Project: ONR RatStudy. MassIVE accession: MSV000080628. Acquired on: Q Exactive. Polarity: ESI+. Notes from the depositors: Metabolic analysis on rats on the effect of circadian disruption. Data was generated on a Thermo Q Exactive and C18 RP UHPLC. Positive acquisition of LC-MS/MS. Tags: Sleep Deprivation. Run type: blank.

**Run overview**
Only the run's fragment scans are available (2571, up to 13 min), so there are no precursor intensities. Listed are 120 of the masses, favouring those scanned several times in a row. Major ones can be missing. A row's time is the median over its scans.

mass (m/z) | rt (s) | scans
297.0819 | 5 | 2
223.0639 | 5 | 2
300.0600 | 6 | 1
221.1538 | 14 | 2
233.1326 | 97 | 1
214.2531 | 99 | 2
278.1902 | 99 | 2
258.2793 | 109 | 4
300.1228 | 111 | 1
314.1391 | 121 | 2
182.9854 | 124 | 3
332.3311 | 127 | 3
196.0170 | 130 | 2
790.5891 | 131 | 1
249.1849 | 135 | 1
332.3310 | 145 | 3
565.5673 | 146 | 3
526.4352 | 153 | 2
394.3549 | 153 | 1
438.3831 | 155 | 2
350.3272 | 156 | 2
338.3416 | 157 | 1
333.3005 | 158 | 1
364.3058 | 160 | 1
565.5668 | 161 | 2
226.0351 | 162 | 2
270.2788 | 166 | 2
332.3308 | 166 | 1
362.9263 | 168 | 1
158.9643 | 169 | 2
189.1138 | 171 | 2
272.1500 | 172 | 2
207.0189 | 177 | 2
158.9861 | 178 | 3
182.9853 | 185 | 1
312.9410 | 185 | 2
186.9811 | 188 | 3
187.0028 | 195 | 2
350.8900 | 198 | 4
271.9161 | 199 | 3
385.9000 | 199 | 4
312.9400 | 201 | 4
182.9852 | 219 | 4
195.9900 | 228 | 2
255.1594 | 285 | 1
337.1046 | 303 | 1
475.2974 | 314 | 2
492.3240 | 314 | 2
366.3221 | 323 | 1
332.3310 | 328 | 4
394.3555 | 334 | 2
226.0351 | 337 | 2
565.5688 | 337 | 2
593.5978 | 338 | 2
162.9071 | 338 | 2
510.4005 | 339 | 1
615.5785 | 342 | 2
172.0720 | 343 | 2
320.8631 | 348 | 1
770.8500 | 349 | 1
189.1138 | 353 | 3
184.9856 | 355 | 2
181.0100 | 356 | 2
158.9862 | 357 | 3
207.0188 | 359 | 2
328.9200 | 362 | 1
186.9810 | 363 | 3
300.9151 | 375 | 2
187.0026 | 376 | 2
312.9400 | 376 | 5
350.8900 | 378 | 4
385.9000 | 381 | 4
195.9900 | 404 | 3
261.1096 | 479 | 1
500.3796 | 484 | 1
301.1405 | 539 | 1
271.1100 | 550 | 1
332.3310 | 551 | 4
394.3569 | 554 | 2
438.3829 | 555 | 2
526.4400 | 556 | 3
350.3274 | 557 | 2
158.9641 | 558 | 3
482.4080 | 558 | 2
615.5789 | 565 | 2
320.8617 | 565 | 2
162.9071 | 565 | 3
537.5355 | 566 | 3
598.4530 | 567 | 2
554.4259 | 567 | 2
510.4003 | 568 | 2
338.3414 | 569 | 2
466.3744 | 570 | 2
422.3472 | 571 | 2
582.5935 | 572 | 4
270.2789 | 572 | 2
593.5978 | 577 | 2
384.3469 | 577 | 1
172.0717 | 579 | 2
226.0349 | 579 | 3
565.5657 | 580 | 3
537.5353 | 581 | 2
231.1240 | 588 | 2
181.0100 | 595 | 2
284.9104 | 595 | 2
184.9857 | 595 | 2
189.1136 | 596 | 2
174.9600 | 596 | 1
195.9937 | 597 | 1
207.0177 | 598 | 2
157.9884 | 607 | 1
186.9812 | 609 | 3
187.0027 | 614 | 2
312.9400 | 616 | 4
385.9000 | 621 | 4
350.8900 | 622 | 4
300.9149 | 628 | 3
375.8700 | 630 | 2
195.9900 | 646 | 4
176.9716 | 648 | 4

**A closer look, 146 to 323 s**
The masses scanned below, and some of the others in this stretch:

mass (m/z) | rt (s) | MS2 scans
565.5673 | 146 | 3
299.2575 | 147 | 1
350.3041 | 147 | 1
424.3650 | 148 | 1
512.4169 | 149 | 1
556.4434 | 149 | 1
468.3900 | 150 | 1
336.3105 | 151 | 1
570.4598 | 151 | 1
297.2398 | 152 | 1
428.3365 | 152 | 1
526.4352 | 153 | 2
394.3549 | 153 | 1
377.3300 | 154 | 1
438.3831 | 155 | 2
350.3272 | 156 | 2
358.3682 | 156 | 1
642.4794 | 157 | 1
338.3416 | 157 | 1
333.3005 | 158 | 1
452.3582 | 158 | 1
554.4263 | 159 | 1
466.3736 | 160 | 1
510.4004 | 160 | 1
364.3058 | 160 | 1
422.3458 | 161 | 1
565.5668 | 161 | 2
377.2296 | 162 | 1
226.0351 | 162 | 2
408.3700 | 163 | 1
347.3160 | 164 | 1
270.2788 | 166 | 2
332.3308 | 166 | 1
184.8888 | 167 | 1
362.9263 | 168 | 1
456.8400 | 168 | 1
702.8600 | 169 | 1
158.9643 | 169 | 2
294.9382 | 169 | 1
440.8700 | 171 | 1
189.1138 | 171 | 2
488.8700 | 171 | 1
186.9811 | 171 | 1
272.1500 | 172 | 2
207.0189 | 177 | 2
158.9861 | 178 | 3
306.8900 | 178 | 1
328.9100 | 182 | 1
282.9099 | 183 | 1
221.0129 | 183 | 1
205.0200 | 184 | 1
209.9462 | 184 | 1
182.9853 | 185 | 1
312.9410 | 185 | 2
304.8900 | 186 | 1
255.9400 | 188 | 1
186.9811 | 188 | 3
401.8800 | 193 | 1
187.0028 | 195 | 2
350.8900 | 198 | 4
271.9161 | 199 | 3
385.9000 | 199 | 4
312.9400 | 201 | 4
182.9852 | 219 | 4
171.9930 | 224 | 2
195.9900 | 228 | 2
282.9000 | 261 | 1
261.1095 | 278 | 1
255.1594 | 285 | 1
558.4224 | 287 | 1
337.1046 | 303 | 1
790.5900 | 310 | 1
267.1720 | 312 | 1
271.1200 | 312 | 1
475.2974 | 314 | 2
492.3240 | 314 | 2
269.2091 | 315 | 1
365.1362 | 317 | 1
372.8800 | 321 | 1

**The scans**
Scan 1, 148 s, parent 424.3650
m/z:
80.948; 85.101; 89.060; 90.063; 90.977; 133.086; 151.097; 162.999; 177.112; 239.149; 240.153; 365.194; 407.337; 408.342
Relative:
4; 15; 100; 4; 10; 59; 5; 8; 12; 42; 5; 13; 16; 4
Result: Laureth-5, CCCCCCCCCCCCOCCOCCOCCOCCOCCO or a close isomer (C22H46O6, [M+NH4]+). (p = 0.92). Likely class: Organooxygen compounds.
Annotated peaks:
  85.101 C6H13+
  151.097 C6H15O4+
  239.149 C10H23O6+
  407.337 C22H47O6+ (loss of NH3)
Possible structures for C22H46O6 [M+NH4]+ (probability):
  Laureth-5, CCCCCCCCCCCCOCCOCCOCCOCCOCCO: 40%
  none of these: 60%

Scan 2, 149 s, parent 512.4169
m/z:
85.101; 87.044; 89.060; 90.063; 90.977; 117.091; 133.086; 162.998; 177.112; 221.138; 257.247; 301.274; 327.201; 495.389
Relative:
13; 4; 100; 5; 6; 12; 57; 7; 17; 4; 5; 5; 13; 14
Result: Likely formula C26H54O8 ([M+NH4]+, ion C26H58NO8+). (p = 0.98).
Annotated peaks:
  85.101 C6H13+
  87.044 C4H7O2+
  89.060 C4H9O2+
  117.091 C6H13O2+
  133.086 C6H13O3+
  177.112 C8H17O4+
  257.247 C16H33O2+
  327.201 C14H31O8+
  495.389 C26H55O8+ (loss of NH3)

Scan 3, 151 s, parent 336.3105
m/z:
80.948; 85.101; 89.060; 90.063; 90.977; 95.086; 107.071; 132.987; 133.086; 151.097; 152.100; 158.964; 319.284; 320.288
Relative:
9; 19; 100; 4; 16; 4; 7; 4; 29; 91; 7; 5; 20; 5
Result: Triethylene Glycol Monododecyl Ether, CCCCCCCCCCCCOCCOCCOCCO or a close isomer (C18H38O4, [M+NH4]+). (p = 0.93). Likely class: Organooxygen compounds.
Annotated peaks:
  85.101 C6H13+
  107.071 C4H11O3+
  151.097 C6H15O4+
  319.284 C18H39O4+ (loss of NH3)
Possible structures for C18H38O4 [M+NH4]+ (probability):
  Triethylene Glycol Monododecyl Ether, CCCCCCCCCCCCOCCOCCOCCO: 35%
  2-[2-[2-(10-methylundecoxy)ethoxy]ethoxy]ethanol, CC(C)CCCCCCCCCOCCOCCOCCO: 6%
  2-[2-[2-(3-methylundecoxy)ethoxy]ethoxy]ethanol, CCCCCCCCC(C)CCOCCOCCOCCO: 5%
  2-[2-[2-(9-methylundecoxy)ethoxy]ethoxy]ethanol, CCC(C)CCCCCCCCOCCOCCOCCO: 4%
  2-[2-[2-(5-methylundecoxy)ethoxy]ethoxy]ethanol, CCCCCCC(C)CCCCOCCOCCOCCO: 3%
  none of these: 47%

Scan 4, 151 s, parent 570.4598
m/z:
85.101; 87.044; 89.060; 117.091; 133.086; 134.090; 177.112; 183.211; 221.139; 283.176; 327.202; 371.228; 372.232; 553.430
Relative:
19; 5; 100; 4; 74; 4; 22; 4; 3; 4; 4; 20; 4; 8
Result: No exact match. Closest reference: Polidocanol, CCCCCCCCCCCCOCCOCCOCCOCCOCCOCCOCCOCCOCCO ([M+NH4]+ 600.4681), shifted by -30.0106 (-CH2O). So [M+NH4]+ of C29H60O9. Treat the relationship as a lead only.
Annotated peaks:
  85.101 C6H13+
  87.044 C4H7O2+
  89.060 C4H9O2+
  117.091 C6H13O2+
  133.086 C6H13O3+
  177.112 C8H17O4+
  183.211 C13H27+
  221.139 C10H21O5+
  283.176 C12H27O7+
  327.202 C14H31O8+
  371.228 C16H35O9+
  553.430 C29H61O9+ (loss of NH3)

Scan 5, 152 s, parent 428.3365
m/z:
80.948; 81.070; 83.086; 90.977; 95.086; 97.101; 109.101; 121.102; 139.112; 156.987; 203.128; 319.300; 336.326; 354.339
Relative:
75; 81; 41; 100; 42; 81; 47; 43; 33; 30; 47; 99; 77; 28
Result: Ion formula probably C24H46NO5+. (p = 0.64).
Annotated peaks:
  81.070 C6H9+
  83.086 C6H11+
  95.086 C7H11+
  97.101 C7H13+
  109.101 C8H13+
  121.102 C9H13+
  139.112 C9H15O+
  203.128 C10H19O4+
  319.300 C22H39O+
  336.326 C22H42NO+ (loss of C2H4O4)

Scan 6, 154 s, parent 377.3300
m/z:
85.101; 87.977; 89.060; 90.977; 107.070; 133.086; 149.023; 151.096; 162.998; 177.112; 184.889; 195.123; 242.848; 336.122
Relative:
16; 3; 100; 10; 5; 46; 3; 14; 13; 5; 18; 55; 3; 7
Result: No confident formula. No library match.

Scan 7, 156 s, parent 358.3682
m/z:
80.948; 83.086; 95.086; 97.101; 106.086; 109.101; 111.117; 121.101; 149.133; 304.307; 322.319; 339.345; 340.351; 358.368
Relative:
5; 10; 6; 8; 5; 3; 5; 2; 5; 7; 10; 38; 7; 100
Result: The ion is C22H48NO2+. A better scan would help confirm this.

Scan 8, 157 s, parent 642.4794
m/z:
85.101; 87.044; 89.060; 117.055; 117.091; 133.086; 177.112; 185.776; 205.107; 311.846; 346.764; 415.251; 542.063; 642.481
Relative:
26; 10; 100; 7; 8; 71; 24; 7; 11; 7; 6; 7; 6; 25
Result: Likely formula C32H64O11 ([M+NH4]+, ion C32H68NO11+). (p = 0.95).
Annotated peaks:
  85.101 C6H13+
  87.044 C4H7O2+
  89.060 C4H9O2+
  117.055 C5H9O3+
  117.091 C6H13O2+
  133.086 C6H13O3+
  177.112 C8H17O4+
  205.107 C9H17O5+
  642.481 C32H68NO11+ (precursor)

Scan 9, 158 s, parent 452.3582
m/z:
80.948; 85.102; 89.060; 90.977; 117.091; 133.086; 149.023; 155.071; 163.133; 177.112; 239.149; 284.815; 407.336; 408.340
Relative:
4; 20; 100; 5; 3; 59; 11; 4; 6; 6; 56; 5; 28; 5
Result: Likely formula C23H46O7 ([M+NH4]+, ion C23H50NO7+). (p = 0.93).
Annotated peaks:
  85.102 C6H13+
  89.060 C4H9O2+
  133.086 C6H13O3+
  155.071 C8H11O3+
  163.133 C8H19O3+
  177.112 C8H17O4+
  239.149 C10H23O6+
  407.336 C22H47O6+ (loss of CH3NO)
Possible structures for C23H46O7 [M+NH4]+ (probability):
  C=CCCCCCCCCCOCCOCCOCCOCCOCCOCCO: 8%
  CCCCCCCCCCCCOCCOCCOCCOCCOCCOC=O (in silico): 8%
  none of these: 84%

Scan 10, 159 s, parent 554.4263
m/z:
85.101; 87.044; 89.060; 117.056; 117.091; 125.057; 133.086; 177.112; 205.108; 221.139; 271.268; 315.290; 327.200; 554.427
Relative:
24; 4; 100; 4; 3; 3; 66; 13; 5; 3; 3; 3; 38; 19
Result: Likely formula C28H56O9 ([M+NH4]+, ion C28H60NO9+). (p = 0.94). Likely class: Carboxylic acids and derivatives.
Annotated peaks:
  85.101 C6H13+
  89.060 C4H9O2+
  133.086 C6H13O3+
  177.112 C8H17O4+
  205.108 C9H17O5+
  327.200 C14H31O8+
  554.427 C28H60NO9+ (precursor)
Possible structures for C28H56O9 [M+NH4]+ (probability):
  CCCCCCCCCCCCCOCCOCCOCCOCCOCCOCCOCCOC=O (in silico): 14%
  none of these: 86%

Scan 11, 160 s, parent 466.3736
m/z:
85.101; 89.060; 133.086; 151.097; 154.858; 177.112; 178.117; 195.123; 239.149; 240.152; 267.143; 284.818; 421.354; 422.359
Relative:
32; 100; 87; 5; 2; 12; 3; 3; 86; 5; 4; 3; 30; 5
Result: Likely formula C24H48O7 ([M+NH4]+, ion C24H52NO7+). (p = 0.96). Likely class: Carboxylic acids and derivatives.
Annotated peaks:
  85.101 C6H13+
  151.097 C6H15O4+
  239.149 C10H23O6+
  267.143 C11H23O7+
  421.354 C23H49O6+ (loss of CH3NO)

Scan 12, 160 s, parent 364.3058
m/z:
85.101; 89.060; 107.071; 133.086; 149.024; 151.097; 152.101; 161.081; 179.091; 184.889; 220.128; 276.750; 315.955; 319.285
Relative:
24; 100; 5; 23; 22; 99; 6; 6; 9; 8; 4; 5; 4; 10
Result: Likely formula C19H38O5 ([M+NH4]+, ion C19H42NO5+). (p = 0.95).
Annotated peaks:
  85.101 C6H13+
  107.071 C4H11O3+
  151.097 C6H15O4+
  161.081 C7H13O4+
  179.091 C7H15O5+
  319.285 C18H39O4+ (loss of CH3NO)

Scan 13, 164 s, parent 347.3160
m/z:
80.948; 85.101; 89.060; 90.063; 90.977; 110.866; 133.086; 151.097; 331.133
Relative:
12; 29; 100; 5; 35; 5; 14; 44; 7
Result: Likely 2-[2-(2-tetradecoxyethoxy)ethoxy]ethanol, CCCCCCCCCCCCCCOCCOCCOCCO or a close isomer (C20H42O4, [M+H]+). (p = 0.71). Likely class: Organooxygen compounds.
Annotated peaks:
  85.101 C6H13+
  151.097 C6H15O4+

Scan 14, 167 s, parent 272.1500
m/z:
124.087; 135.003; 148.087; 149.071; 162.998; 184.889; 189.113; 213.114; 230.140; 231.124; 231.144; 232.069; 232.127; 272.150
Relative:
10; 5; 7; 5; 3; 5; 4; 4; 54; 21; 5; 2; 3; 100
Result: The ion is C14H18N5O+. Another ion of the same compound would help confirm this. (p = 0.93).
Annotated peaks:
  124.087 C6H10N3+
  148.087 C8H10N3+
  149.071 C8H9N2O+
  189.113 C10H13N4+ (loss of C4H5NO)
  213.114 C12H13N4+ (loss of C2H5NO)
  230.140 C12H16N5+ (loss of C2H2O)
  231.124 C12H15N4O+ (loss of C2H3N)
  272.150 C14H18N5O+ (precursor)

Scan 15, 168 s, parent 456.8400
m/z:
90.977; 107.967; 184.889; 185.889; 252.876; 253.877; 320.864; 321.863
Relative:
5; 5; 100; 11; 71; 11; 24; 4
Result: Reads as inorganic or metal-containing ion. (p = 0.80)

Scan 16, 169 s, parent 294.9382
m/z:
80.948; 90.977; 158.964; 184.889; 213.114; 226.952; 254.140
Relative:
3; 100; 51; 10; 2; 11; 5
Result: Reads as salt cluster ion. (p = 0.80)

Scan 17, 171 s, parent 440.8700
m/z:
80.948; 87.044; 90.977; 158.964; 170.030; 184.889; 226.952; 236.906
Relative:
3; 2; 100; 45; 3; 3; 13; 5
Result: Reads as inorganic or metal-containing ion. (p = 0.80)

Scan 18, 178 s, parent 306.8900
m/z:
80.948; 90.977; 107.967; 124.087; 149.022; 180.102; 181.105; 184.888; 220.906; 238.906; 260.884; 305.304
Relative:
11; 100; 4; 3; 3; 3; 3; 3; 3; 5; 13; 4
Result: Reads as inorganic or metal-containing ion. (p = 0.80)

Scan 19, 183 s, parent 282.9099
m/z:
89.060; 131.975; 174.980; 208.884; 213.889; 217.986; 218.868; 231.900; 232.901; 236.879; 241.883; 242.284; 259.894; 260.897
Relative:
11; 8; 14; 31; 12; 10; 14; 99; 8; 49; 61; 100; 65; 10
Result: Reads as inorganic or metal-containing ion. (p = 0.80)

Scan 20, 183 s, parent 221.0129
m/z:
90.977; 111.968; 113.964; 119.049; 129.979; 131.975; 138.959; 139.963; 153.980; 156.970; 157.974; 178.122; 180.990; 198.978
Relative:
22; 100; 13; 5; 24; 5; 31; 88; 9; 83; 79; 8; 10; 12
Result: Reads as inorganic or metal-containing ion. (p = 0.80)

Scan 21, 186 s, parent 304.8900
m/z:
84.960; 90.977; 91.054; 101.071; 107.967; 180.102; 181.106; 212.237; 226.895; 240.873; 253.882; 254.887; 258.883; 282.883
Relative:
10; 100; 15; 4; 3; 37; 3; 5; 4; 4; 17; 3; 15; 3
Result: Reads as inorganic or metal-containing ion. (p = 0.80)

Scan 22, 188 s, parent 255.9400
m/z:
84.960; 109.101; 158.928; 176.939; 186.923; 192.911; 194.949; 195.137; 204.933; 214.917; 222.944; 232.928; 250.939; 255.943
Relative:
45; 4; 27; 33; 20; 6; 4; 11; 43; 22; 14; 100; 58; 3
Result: Reads as inorganic or metal-containing ion. (p = 0.80)

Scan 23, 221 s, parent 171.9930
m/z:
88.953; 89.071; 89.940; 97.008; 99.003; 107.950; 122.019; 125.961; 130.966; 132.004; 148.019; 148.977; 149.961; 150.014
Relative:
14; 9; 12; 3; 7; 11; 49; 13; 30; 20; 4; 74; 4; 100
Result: Reads as inorganic or metal-containing ion. (p = 0.80)

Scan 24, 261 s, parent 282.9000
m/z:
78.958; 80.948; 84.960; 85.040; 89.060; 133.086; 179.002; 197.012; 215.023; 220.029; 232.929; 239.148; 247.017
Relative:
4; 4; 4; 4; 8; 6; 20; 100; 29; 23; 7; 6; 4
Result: No confident formula. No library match.

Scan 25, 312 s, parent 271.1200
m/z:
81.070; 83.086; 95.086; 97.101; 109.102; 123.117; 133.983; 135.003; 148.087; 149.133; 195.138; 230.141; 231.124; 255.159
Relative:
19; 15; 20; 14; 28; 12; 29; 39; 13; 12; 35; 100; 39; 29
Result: No confident formula. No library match.

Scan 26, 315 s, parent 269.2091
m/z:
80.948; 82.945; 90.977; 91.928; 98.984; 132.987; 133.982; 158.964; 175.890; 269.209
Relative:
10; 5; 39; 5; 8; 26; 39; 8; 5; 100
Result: Reads as inorganic or metal-containing ion. (p = 0.80)

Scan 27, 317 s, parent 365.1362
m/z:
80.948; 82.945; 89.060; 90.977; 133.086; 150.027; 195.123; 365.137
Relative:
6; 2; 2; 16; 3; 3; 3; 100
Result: Ion formula probably C20H22NaO5+. Another ion of the same compound would help confirm this.

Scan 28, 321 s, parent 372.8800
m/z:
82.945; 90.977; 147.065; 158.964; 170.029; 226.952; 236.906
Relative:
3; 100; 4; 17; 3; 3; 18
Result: Reads as inorganic or metal-containing ion. (p = 0.80)

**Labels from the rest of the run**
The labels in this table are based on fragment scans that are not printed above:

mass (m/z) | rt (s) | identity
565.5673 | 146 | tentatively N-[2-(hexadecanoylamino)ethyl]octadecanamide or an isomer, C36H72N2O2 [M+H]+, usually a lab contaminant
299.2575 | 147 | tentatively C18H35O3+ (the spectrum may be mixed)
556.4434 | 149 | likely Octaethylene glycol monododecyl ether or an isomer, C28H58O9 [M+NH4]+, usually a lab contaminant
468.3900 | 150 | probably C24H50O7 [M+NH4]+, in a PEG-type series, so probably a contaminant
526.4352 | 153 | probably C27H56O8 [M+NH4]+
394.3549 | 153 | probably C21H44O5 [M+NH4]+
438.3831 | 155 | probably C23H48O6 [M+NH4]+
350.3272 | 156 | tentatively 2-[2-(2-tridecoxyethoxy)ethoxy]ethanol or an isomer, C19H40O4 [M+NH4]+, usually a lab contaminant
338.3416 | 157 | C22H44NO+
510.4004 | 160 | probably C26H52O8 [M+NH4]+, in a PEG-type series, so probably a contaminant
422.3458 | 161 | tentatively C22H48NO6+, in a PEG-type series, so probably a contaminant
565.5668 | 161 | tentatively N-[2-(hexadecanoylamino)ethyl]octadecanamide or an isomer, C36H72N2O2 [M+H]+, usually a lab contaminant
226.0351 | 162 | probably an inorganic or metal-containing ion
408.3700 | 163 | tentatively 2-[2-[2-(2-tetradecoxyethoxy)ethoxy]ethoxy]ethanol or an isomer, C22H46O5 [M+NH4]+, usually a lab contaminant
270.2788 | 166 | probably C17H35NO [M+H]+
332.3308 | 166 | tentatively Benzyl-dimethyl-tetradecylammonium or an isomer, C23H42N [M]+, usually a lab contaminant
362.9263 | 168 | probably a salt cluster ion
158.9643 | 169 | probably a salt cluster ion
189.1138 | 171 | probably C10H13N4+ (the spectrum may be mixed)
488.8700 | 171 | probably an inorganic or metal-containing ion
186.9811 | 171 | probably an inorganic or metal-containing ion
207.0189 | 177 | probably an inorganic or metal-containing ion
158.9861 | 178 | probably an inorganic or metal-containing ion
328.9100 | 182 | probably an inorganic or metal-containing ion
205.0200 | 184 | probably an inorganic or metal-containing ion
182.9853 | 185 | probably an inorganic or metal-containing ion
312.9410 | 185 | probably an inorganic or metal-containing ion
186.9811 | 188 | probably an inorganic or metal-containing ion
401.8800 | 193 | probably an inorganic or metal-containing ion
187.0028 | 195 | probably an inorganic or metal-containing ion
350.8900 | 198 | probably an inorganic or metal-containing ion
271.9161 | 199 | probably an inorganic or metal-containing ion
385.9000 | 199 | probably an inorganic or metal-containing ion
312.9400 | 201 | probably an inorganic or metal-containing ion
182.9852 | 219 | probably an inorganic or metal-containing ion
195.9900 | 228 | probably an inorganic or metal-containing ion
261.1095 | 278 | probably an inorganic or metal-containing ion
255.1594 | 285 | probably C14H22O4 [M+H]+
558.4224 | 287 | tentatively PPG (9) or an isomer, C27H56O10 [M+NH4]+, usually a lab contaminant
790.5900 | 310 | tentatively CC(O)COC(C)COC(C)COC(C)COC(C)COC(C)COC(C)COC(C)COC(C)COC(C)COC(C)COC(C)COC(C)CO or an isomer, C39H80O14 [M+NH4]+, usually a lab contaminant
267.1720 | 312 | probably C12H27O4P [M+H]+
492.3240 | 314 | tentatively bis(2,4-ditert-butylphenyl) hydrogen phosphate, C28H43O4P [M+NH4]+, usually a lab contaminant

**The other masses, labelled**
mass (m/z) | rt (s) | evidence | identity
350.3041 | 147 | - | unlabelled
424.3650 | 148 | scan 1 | Laureth-5 or an isomer, C22H46O6 [M+NH4]+, usually a lab contaminant
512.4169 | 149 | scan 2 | probably C26H54O8 [M+NH4]+, in a PEG-type series, so probably a contaminant
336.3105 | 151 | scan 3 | Triethylene Glycol Monododecyl Ether or an isomer, C18H38O4 [M+NH4]+, usually a lab contaminant
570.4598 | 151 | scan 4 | probably C29H60O9 [M+NH4]+
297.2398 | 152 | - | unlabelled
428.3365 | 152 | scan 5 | tentatively C24H46NO5+
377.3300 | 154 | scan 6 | unlabelled
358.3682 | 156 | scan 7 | probably C22H48NO2+
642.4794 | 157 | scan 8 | probably C32H64O11 [M+NH4]+, in a PEG-type series, so probably a contaminant
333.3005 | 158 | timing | probably [M+H]+ of the molecule that gives 350.3272 (tentatively 2-[2-(2-tridecoxyethoxy)ethoxy]ethanol or an isomer), usually a lab contaminant
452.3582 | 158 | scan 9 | probably C23H46O7 [M+NH4]+
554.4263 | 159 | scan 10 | probably C28H56O9 [M+NH4]+, in a PEG-type series, so probably a contaminant
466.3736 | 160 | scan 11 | probably C24H48O7 [M+NH4]+, in a PEG-type series, so probably a contaminant
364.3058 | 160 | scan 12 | probably C19H38O5 [M+NH4]+
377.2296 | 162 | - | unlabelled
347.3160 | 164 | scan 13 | likely 2-[2-(2-tetradecoxyethoxy)ethoxy]ethanol or an isomer, C20H42O4 [M+H]+, usually a lab contaminant
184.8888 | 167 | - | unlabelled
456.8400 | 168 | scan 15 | probably an inorganic or metal-containing ion
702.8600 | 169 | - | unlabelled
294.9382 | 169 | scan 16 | probably a salt cluster ion
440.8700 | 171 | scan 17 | probably an inorganic or metal-containing ion
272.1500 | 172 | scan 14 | probably C14H18N5O+
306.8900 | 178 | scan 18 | probably an inorganic or metal-containing ion
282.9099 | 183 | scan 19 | probably an inorganic or metal-containing ion
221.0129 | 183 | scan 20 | probably an inorganic or metal-containing ion
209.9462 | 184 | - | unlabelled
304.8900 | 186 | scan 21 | probably an inorganic or metal-containing ion
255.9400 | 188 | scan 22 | probably an inorganic or metal-containing ion
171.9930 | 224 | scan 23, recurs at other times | probably an inorganic or metal-containing ion (perhaps background, or a peak's tail)
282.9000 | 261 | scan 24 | unlabelled
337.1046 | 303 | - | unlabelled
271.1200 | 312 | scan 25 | unlabelled
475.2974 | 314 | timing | probably [M+H]+ of the molecule that gives 492.3240 (C28H43O4P), usually a lab contaminant
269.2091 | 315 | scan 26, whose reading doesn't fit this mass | unlabelled
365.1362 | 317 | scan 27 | tentatively C20H22NaO5+
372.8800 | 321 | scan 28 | probably an inorganic or metal-containing ion

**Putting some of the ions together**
- At 156 s, 2 masses probably come from one molecule, tentatively 2-[2-(2-tridecoxyethoxy)ethoxy]ethanol or an isomer (C19H40O4), usually a lab contaminant: 350.3272 [M+NH4]+ and 333.3005 [M+H]+.
- At 314 s, 2 masses probably come from one molecule, tentatively bis(2,4-ditert-butylphenyl) hydrogen phosphate (C28H43O4P), usually a lab contaminant: 492.3240 [M+NH4]+ and 475.2974 [M+H]+.